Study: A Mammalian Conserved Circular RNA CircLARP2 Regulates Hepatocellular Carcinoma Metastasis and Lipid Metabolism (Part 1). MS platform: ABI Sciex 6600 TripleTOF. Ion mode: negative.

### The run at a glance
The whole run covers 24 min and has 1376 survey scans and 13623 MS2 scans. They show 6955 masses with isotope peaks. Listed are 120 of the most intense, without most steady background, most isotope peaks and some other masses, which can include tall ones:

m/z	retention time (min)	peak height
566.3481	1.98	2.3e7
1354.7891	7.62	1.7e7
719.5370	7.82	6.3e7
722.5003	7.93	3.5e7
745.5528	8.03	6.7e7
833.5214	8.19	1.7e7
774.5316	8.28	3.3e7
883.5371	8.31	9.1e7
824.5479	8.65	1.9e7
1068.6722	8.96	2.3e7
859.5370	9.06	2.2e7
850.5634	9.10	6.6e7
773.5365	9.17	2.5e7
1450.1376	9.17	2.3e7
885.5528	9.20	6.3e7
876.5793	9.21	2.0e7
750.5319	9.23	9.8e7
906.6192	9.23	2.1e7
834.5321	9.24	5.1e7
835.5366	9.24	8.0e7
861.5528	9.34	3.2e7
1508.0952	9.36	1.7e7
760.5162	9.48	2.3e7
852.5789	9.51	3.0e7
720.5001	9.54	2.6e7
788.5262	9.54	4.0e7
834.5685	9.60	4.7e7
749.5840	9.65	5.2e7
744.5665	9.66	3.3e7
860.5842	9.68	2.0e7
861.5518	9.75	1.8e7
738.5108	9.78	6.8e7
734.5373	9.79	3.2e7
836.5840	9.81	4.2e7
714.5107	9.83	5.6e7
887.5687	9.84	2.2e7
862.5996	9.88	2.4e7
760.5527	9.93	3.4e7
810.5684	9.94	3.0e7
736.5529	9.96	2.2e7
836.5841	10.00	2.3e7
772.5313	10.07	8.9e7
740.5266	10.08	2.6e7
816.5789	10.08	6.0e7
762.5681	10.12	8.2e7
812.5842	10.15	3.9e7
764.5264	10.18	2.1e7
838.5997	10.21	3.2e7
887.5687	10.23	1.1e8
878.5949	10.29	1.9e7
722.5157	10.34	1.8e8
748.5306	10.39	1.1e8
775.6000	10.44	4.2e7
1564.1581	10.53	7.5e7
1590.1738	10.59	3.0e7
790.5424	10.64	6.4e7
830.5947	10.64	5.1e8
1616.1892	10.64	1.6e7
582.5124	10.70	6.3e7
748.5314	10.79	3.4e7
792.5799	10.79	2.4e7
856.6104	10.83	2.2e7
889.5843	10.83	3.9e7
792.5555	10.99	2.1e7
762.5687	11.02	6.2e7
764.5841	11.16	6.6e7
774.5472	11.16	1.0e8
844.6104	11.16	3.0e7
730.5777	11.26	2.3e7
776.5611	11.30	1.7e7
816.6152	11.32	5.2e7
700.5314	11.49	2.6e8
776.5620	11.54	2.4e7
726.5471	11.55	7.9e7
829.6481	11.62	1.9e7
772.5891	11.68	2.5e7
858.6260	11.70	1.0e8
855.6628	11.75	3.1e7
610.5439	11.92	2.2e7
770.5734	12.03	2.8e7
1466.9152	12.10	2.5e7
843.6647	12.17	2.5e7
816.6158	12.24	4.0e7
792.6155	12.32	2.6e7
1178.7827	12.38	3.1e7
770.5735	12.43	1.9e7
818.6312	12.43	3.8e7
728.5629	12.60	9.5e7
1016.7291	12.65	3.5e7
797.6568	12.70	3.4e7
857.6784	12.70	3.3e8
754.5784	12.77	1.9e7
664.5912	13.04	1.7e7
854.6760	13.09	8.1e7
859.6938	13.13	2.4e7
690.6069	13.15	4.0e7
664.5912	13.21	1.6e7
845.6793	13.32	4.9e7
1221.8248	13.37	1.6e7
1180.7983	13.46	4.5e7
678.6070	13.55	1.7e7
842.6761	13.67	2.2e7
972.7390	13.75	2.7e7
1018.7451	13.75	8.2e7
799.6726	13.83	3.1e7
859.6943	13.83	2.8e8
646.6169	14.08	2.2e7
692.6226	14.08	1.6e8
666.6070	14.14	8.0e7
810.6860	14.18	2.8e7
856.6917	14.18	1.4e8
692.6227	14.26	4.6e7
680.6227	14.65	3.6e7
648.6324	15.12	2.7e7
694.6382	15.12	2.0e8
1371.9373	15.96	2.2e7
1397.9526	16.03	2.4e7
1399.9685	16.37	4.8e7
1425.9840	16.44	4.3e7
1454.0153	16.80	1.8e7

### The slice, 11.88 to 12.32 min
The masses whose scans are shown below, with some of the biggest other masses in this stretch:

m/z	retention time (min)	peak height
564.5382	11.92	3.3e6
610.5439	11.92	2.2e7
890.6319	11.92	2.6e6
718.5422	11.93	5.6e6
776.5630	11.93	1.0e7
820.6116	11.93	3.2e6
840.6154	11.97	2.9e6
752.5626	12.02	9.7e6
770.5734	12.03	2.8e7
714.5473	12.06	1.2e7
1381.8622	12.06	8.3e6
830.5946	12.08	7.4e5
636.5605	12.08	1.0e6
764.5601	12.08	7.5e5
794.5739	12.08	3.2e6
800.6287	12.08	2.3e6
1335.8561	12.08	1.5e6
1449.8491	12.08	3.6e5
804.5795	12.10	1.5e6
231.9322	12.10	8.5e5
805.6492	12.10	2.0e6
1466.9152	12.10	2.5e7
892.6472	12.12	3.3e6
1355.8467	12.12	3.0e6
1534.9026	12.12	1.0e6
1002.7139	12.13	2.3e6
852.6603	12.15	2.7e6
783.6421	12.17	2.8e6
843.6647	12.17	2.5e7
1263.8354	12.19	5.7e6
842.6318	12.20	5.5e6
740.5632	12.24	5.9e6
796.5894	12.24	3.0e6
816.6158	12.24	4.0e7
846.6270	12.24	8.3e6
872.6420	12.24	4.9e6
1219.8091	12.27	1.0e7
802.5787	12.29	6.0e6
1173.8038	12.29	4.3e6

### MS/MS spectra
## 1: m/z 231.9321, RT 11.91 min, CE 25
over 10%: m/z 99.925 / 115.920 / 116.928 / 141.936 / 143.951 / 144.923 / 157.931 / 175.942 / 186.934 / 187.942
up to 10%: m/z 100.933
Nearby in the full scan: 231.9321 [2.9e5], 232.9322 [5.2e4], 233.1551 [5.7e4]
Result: Reads as inorganic or metal-containing ion. Estimated probability 0.80.

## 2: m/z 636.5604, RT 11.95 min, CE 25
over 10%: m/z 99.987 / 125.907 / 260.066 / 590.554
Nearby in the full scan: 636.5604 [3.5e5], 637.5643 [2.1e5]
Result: Best ion formula, uncertain: C39H74NO5-. Estimated probability 0.54.
Peak assignments: 590.554: C38H72NO3- (CH2O2 lost)

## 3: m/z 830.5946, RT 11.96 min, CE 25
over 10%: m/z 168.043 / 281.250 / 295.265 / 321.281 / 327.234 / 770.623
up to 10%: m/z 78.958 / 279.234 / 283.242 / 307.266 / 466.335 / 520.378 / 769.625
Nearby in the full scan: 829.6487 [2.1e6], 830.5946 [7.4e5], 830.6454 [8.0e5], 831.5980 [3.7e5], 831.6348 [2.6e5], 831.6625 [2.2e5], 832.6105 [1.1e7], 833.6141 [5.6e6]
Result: Best ion formula, uncertain: C45H85NO10P-. Estimated probability 0.74. The spectrum may be mixed.
Peak assignments: 168.043: C8H8O4-•; 279.234: C18H31O2-; 281.250: C18H33O2-; 295.265: C19H35O2-; 307.266: C20H35O2-; 321.281: C21H37O2-; 327.234: C22H31O2-; 520.378: C27H55NO6P-

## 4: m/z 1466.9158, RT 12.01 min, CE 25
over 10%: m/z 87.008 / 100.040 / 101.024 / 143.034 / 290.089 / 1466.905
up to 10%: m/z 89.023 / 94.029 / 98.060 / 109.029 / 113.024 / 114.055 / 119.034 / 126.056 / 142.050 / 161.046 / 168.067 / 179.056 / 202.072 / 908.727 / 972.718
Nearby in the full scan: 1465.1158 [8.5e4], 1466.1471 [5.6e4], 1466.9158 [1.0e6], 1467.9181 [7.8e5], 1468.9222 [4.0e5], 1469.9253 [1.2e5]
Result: Tentatively GM2 d20:1/22:0, CCCCCCCCCCCCCCCC=CC(O)C(COC1OC(CO)C(OC2OC(CO)C(OC3OC(CO)C(O)C(O)C3NC(C)=O)C(OC3(C(=O)O)CC(O)C(NC(C)=O)C(C(O)C(O)CO)O3)C2O)C(O)C1O)NC(=O)CCCCCCCCCCCCCCCCCCCCC or a related isomer (C73H133N3O26, [M-H]-). Estimated probability 0.52. Class: Sphingolipids.
Peak assignments: 114.055: C5H8NO2-; 119.034: C4H7O4-; 126.056: C6H8NO2-; 142.050: C6H8NO3-; 143.034: C4H5N3O3-•; 161.046: C6H9O5-; 168.067: C8H10NO3-; 179.056: C6H11O6-; 202.072: C8H12NO5-; 290.089: C11H16NO8-; 972.718: C57H98NO11-; 1466.905: C73H132N3O26- (precursor)

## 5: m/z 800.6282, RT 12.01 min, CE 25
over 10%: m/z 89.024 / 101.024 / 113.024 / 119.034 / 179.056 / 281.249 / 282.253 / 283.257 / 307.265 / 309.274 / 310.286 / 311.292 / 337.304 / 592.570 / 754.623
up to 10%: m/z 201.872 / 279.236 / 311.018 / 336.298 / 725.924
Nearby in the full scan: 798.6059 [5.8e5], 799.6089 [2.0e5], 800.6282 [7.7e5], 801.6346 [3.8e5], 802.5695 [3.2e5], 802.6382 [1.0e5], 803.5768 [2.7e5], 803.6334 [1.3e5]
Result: Best ion formula, uncertain: C45H86NO10-. Another ion of the same compound would help confirm this.

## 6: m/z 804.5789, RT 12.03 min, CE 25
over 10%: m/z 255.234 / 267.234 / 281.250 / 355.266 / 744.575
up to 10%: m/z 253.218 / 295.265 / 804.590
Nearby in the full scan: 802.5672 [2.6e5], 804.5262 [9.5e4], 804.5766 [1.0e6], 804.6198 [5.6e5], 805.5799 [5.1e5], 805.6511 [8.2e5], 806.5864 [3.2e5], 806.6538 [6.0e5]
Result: The ion is C43H83NO10P-. Estimated probability 0.99. Class: Glycerophospholipids.
Peak assignments: 255.234: C16H31O2-; 267.234: C17H31O2-; 281.250: C18H33O2-; 295.265: C19H35O2-; 355.266: C24H35O2-

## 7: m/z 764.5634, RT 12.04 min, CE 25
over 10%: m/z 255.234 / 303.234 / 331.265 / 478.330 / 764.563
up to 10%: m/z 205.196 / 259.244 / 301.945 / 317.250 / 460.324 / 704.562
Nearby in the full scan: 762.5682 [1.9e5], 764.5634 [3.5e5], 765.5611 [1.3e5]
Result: Best ion formula, uncertain: C44H79NO7P-.
Peak assignments: 255.234: C16H31O2-; 259.244: C19H31-; 303.234: C20H31O2-; 317.250: C21H33O2-; 331.265: C22H35O2-; 764.563: C44H79NO7P- (precursor)

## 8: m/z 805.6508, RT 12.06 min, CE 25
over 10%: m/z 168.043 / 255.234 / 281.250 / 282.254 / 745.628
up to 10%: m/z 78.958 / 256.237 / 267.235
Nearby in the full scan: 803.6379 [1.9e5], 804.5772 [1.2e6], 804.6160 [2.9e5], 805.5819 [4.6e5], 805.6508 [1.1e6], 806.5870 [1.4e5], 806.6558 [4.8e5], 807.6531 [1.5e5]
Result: The ion is C44H90N2O8P-.

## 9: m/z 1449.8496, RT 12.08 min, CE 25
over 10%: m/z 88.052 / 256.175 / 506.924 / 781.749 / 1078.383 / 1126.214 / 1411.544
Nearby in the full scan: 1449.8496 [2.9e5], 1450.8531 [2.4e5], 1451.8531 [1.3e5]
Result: Best ion formula, uncertain: C70H126N2NaO27-. Another ion of the same compound would help confirm this. Much of the strong signal is not assigned to this ion.

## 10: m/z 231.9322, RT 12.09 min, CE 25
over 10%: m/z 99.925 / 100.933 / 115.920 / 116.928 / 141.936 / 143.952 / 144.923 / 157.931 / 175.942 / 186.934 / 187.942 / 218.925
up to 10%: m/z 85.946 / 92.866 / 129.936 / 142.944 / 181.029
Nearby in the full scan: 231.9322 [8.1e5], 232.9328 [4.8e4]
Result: Reads as inorganic or metal-containing ion. Estimated probability 0.80.

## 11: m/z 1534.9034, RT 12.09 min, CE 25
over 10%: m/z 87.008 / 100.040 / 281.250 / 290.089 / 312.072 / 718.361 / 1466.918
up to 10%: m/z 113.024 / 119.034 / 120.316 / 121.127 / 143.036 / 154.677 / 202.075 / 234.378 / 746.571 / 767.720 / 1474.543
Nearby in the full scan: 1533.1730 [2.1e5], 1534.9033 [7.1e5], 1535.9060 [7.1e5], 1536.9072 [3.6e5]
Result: Appears at about the same time as scan 4, and together they fit one molecule, C73H133N3O26, as [M-H]- there and [M-H+HCOONa]- here. That would make the ion C74H133N3NaO28-.
Peak assignments: 113.024: C5H5O3-; 143.036: C6H7O4-; 281.250: C18H33O2-; 290.089: C11H16NO8-; 1466.918: C73H132N3O26- (CHNaO2 lost)

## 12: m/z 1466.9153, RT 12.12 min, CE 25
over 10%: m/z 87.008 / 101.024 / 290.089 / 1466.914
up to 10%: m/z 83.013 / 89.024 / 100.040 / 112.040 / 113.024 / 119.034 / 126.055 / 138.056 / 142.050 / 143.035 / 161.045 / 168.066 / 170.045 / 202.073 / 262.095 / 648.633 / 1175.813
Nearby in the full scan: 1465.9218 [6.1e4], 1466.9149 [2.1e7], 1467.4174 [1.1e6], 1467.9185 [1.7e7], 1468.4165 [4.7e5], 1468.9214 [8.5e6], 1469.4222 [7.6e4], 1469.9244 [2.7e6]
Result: Tentatively GM2 d20:1/22:0, CCCCCCCCCCCCCCCC=CC(O)C(COC1OC(CO)C(OC2OC(CO)C(OC3OC(CO)C(O)C(O)C3NC(C)=O)C(OC3(C(=O)O)CC(O)C(NC(C)=O)C(C(O)C(O)CO)O3)C2O)C(O)C1O)NC(=O)CCCCCCCCCCCCCCCCCCCCC or a related isomer (C73H133N3O26, [M-H]-). Estimated probability 0.52. Class: Sphingolipids.
Peak assignments: 112.040: C5H6NO2-; 126.055: C6H8NO2-; 143.035: C6H7O4-; 170.045: C7H8NO4-; 202.073: C8H12NO5-; 262.095: C10H16NO7-; 290.089: C11H16NO8-; 1466.914: C73H132N3O26- (precursor)

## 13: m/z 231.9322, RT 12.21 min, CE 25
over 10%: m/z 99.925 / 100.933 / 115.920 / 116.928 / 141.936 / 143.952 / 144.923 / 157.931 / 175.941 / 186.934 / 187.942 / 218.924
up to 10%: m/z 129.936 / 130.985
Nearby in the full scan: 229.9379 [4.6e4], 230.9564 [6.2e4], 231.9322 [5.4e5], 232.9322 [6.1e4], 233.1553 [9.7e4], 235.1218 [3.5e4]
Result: Reads as inorganic or metal-containing ion. Estimated probability 0.80.

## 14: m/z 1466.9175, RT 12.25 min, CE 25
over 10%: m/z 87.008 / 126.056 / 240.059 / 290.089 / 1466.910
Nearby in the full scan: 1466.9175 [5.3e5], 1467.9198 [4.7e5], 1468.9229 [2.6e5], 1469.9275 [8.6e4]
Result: Tentatively GM2 d20:1/22:0, CCCCCCCCCCCCCCCC=CC(O)C(COC1OC(CO)C(OC2OC(CO)C(OC3OC(CO)C(O)C(O)C3NC(C)=O)C(OC3(C(=O)O)CC(O)C(NC(C)=O)C(C(O)C(O)CO)O3)C2O)C(O)C1O)NC(=O)CCCCCCCCCCCCCCCCCCCCC or a related isomer (C73H133N3O26, [M-H]-). Estimated probability 0.51. Class: Sphingolipids. A better scan would help confirm this.
Peak assignments: 126.056: C6H8NO2-; 290.089: C11H16NO8-; 1466.910: C73H132N3O26- (precursor)

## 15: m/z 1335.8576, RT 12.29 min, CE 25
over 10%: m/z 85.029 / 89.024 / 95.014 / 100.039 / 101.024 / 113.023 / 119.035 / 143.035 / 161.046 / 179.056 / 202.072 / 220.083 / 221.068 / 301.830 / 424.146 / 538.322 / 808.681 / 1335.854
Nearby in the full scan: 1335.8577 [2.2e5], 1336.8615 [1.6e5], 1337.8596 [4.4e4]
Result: Best ion formula, uncertain: C68H123N2O23-. Estimated probability 0.86.
Peak assignments: 95.014: C5H3O2-; 101.024: C4H5O3-; 119.035: C4H7O4-; 143.035: C6H7O4-; 161.046: C6H9O5-; 179.056: C6H11O6-; 202.072: C8H12NO5-; 220.083: C8H14NO6-; 221.068: C8H13O7-; 424.146: C16H26NO12-; 1335.854: C68H123N2O23- (precursor)

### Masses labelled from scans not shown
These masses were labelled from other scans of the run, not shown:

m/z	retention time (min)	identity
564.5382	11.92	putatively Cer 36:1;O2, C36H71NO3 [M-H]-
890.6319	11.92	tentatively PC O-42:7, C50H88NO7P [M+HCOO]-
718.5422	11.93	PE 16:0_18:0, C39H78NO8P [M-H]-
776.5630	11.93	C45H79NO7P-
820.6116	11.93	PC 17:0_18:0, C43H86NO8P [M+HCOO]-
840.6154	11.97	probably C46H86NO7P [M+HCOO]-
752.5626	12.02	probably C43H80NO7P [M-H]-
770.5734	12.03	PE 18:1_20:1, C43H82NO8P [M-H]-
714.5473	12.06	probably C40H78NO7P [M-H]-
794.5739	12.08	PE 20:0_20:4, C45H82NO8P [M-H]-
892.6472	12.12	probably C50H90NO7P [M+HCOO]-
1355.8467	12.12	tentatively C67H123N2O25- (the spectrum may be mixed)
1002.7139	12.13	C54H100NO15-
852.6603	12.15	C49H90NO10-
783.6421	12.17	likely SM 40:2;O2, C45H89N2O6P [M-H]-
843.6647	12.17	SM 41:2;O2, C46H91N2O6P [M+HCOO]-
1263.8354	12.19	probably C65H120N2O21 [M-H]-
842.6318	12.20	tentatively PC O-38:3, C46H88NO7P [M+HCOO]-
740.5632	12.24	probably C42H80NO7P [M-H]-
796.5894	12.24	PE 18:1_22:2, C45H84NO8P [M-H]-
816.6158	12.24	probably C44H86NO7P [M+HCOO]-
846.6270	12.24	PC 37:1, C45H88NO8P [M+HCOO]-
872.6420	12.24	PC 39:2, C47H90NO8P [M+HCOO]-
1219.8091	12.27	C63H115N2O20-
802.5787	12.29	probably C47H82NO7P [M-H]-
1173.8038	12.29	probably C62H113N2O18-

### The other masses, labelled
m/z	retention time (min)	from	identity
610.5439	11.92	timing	probably [M+HCOO]- of the molecule that gives 564.5382 (putatively Cer 36:1;O2)
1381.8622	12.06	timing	probably [M+HCOO]- of the molecule that gives 1335.8561 (tentatively C68H124N2O23)
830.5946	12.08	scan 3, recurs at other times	tentatively C45H85NO10P- (the spectrum may be mixed) (perhaps background, or a peak's tail)
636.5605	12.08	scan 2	tentatively C39H74NO5-
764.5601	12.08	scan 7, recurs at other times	tentatively C44H79NO7P- (perhaps background, or a peak's tail)
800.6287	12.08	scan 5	tentatively C45H86NO10-
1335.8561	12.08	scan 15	tentatively C68H123N2O23-, which with 1381.8622 fits [M-H]- of C68H124N2O23
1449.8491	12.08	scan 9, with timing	tentatively C70H126N2NaO27- (the spectrum may be mixed), though it may just be [M+CF3COO]- of the molecule that gives 1335.8561 (tentatively C68H124N2O23)
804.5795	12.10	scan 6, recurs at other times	C43H83NO10P- (perhaps background, or a peak's tail)
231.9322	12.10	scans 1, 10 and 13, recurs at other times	probably an inorganic or metal-containing ion (perhaps background, or a peak's tail)
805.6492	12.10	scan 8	probably C44H90N2O8P-
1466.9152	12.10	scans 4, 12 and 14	tentatively GM2 d20:1/22:0 or an isomer, C73H133N3O26 [M-H]-
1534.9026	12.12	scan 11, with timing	probably [M-H+HCOONa]- of the molecule that gives 1466.9152 (tentatively GM2 d20:1/22:0 or an isomer)

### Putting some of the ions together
- At 11.92 min, 2 masses probably come from one molecule, putatively Cer 36:1;O2 (C36H71NO3): 564.5382 [M-H]- and 610.5439 [M+HCOO]-.
- At 12.08 min, 2 masses probably come from one molecule, C68H124N2O23: 1335.8561 [M-H]- and 1381.8622 [M+HCOO]-.
- At 12.10 min, 2 masses probably come from one molecule, tentatively GM2 d20:1/22:0 or an isomer (C73H133N3O26): 1466.9152 [M-H]- and 1534.9026 [M-H+HCOONa]-.